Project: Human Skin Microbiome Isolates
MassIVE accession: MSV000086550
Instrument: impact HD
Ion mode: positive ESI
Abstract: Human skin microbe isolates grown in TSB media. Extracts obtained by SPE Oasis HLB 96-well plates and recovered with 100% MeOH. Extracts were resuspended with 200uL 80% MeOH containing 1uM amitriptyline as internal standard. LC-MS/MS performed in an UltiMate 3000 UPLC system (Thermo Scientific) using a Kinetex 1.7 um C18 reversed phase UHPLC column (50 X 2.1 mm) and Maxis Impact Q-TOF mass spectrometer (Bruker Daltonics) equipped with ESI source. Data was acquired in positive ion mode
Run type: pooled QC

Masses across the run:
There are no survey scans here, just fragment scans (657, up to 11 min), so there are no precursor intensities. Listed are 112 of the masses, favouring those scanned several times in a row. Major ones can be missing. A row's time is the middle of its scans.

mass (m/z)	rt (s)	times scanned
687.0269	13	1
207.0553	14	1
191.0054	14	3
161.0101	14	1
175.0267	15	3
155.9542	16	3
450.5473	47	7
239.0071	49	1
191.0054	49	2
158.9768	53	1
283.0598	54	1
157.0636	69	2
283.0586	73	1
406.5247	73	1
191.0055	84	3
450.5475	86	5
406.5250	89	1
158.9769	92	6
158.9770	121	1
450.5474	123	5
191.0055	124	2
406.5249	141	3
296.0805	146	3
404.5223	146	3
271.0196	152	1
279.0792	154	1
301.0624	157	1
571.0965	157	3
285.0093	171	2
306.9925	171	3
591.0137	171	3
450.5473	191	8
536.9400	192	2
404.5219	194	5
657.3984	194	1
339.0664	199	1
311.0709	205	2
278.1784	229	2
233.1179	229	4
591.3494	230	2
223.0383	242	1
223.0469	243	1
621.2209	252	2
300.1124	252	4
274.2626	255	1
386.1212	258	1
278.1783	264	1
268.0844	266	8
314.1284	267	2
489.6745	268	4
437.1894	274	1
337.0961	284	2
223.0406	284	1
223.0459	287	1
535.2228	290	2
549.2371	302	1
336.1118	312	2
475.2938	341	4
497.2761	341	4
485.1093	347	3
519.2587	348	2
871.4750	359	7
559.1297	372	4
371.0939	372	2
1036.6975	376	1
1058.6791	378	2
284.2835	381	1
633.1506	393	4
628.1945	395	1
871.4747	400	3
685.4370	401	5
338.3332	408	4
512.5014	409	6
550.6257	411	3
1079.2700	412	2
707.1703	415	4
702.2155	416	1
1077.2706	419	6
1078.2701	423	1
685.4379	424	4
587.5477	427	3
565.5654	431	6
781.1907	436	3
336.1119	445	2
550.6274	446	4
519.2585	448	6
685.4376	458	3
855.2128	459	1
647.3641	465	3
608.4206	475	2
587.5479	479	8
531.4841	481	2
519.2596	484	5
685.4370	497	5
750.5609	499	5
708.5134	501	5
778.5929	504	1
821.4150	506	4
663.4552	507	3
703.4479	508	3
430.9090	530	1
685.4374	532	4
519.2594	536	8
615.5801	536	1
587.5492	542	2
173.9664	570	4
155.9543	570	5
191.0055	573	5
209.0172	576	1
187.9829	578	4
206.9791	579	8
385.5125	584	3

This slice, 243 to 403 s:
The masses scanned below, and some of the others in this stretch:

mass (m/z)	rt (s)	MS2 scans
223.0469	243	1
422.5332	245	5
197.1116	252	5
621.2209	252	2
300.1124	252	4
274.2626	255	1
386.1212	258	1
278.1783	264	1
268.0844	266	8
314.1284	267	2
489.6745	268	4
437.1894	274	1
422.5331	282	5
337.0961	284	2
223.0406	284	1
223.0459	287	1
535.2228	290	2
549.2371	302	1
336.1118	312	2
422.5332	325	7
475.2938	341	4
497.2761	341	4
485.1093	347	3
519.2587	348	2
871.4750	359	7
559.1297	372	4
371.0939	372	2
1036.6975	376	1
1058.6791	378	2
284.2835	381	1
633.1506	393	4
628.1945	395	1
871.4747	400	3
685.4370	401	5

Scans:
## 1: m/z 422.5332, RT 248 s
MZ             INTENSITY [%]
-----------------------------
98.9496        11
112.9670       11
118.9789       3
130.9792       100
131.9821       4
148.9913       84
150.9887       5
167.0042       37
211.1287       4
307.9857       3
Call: Likely inorganic or metal-containing ion. Estimated probability 0.80.

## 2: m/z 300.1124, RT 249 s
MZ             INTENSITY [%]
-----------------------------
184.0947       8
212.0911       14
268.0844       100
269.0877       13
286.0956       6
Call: Ranked ion formulas (unconfirmed): C10H22NO7S+ 0.16.

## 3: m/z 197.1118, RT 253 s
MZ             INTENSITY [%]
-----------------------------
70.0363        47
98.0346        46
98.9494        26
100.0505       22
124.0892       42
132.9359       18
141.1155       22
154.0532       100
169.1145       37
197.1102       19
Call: Unassigned.

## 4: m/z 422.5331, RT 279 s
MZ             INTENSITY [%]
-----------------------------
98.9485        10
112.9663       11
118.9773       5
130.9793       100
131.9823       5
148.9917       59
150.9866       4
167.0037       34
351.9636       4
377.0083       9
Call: Likely inorganic or metal-containing ion. Estimated probability 0.80.

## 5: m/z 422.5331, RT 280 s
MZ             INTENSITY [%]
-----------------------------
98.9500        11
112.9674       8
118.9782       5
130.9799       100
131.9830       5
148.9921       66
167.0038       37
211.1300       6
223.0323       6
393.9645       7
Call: Likely inorganic or metal-containing ion. Estimated probability 0.80.

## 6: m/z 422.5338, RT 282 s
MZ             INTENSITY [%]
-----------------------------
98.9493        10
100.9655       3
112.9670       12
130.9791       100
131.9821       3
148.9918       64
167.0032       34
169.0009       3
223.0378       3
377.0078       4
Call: Likely inorganic or metal-containing ion. Estimated probability 0.80.

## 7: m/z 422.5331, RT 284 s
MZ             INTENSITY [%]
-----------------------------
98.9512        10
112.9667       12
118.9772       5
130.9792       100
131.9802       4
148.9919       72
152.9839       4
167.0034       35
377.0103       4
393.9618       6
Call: Likely inorganic or metal-containing ion. Estimated probability 0.80.

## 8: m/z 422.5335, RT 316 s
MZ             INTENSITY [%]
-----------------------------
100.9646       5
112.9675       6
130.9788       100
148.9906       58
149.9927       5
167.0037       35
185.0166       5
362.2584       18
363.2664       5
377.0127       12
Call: Likely inorganic or metal-containing ion. Estimated probability 0.80.

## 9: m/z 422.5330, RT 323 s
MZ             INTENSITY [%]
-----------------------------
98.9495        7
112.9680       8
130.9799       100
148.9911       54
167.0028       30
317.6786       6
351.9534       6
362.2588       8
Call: Likely inorganic or metal-containing ion. Estimated probability 0.80.

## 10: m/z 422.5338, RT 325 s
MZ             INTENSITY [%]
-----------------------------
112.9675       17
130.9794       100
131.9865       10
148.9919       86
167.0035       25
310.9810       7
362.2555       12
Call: Likely inorganic or metal-containing ion. Estimated probability 0.80.

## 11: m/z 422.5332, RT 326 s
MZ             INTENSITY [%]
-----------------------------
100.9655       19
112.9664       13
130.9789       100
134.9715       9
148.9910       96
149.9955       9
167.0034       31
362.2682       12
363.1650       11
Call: Likely inorganic or metal-containing ion. Estimated probability 0.80.

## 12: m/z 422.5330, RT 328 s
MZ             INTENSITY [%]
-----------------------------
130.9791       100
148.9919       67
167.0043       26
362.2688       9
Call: Likely inorganic or metal-containing ion. A better scan would help confirm this. Estimated probability 0.74.

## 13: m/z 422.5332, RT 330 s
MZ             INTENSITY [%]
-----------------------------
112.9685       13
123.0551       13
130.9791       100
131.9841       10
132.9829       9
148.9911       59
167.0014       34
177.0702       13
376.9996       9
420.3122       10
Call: Likely inorganic or metal-containing ion. Estimated probability 0.80.

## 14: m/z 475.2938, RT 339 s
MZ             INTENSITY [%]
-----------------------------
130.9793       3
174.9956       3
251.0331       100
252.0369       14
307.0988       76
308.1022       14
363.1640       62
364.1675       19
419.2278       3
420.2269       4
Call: Ion formula probably C26H35N8O+. Another ion of the same compound would help confirm this.

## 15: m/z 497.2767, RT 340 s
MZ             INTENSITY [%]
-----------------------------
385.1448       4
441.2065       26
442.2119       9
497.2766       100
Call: Ion formula probably C26H34N8NaO+. A better scan would help confirm this.

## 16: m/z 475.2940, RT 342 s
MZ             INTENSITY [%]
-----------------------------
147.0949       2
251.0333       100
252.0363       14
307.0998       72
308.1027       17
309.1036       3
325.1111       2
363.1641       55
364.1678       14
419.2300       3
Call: Ion formula probably C26H35N8O+. Another ion of the same compound would help confirm this.

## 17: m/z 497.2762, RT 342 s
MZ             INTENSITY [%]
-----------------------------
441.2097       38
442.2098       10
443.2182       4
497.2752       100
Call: Ion formula probably C26H34N8NaO+. A better scan would help confirm this.

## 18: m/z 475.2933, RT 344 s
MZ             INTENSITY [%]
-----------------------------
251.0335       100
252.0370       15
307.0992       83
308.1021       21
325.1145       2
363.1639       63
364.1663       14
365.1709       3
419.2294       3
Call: Ion formula probably C26H35N8O+. Another ion of the same compound would help confirm this. Much of the strong signal is not assigned to this ion.

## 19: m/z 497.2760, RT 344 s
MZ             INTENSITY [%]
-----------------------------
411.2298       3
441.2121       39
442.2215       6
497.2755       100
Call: Ion formula probably C26H34N8NaO+. A better scan would help confirm this. Estimated probability 0.78.
Fragment ions: 497.2755 = C26H34N8NaO+ (precursor) | 442.2215 = C22H27N8NaO+• | 441.2121 = C22H26N8NaO+ (loss of C4H8) | 411.2298 = C25H27N6+

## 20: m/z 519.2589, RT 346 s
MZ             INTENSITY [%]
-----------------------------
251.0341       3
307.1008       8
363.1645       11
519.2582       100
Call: Ion formula probably C27H36N4NaO5+. Another ion of the same compound would help confirm this. Estimated probability 0.70.
Fragment ions: 519.2582 = C27H36N4NaO5+ (precursor) | 363.1645 = C15H24N4NaO5+ | 307.1008 = C11H16N4NaO5+

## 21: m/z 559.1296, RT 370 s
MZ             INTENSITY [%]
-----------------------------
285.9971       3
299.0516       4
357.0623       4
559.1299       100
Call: Ion formula probably C26H25ClN6NaO3S+. A better scan would help confirm this. Estimated probability 0.69.
Chance of each structure for C26H25ClN6O3S [M+Na]+: N#CCCN(C1CCCC1)S(=O)(=O)c1ccc(Nc2ncc3c(n2)-c2ccc(Cl)cc2NC(=O)C3)cc1, p=0.08 | [C-]#[N+]CCN(C1CCCC1)S(=O)(=O)c1ccc(Nc2ncc3c(n2)-c2ccc(Cl)cc2NC(=O)C3)cc1, p=0.03 | not listed, p=0.89
Fragment ions: 559.1299 = C26H25ClN6NaO3S+ (precursor) | 299.0516 = C20H11OS+

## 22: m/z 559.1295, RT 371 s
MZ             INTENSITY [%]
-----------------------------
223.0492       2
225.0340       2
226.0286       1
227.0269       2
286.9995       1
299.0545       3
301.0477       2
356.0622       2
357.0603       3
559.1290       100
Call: Ion formula probably C26H25ClN6NaO3S+. A better scan would help confirm this. Estimated probability 0.69.
Chance of each structure for C26H25ClN6O3S [M+Na]+: N#CCCN(C1CCCC1)S(=O)(=O)c1ccc(Nc2ncc3c(n2)-c2ccc(Cl)cc2NC(=O)C3)cc1, p=0.08 | [C-]#[N+]CCN(C1CCCC1)S(=O)(=O)c1ccc(Nc2ncc3c(n2)-c2ccc(Cl)cc2NC(=O)C3)cc1, p=0.03 | not listed, p=0.89
Fragment ions: 559.1290 = C26H25ClN6NaO3S+ (precursor) | 356.0622 = C18H15ClN3OS+ | 299.0545 = C15H8N4NaO2+

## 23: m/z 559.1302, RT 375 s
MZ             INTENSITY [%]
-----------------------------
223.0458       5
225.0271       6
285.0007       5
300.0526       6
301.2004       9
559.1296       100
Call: Ion formula probably C26H25ClN6NaO3S+. A better scan would help confirm this. Estimated probability 0.69.
Chance of each structure for C26H25ClN6O3S [M+Na]+: N#CCCN(C1CCCC1)S(=O)(=O)c1ccc(Nc2ncc3c(n2)-c2ccc(Cl)cc2NC(=O)C3)cc1, p=0.08 | [C-]#[N+]CCN(C1CCCC1)S(=O)(=O)c1ccc(Nc2ncc3c(n2)-c2ccc(Cl)cc2NC(=O)C3)cc1, p=0.03 | not listed, p=0.89

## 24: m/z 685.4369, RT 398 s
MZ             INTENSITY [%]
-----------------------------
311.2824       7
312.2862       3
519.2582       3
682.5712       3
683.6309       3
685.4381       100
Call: Ion formula probably C42H63NaO4P+. A better scan would help confirm this.

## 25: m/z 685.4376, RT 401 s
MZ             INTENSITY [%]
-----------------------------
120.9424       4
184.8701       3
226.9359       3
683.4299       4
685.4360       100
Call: Ion formula probably C42H63NaO4P+. A better scan would help confirm this.

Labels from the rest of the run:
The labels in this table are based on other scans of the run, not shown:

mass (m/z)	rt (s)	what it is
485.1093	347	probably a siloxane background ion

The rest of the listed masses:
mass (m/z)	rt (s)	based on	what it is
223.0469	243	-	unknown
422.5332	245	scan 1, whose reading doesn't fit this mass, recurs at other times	unknown (perhaps background, or a peak's tail)
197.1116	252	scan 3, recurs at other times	unknown (perhaps background, or a peak's tail)
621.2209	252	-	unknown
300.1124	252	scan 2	unknown
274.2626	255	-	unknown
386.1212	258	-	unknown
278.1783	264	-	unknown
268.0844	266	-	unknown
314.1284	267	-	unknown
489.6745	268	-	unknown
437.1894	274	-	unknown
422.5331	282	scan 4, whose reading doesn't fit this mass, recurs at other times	unknown (perhaps background, or a peak's tail)
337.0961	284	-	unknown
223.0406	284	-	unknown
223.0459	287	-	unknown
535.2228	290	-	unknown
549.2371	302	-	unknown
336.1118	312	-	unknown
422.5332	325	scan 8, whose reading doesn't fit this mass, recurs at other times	unknown (perhaps background, or a peak's tail)
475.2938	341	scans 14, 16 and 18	tentatively C26H35N8O+
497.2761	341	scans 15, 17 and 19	tentatively C26H34N8NaO+
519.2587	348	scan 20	tentatively C27H36N4NaO5+
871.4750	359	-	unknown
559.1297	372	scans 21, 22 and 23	tentatively C26H25ClN6NaO3S+
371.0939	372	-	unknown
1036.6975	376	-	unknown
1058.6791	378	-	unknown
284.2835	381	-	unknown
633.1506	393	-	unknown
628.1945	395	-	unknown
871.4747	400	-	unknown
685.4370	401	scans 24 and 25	tentatively C42H63NaO4P+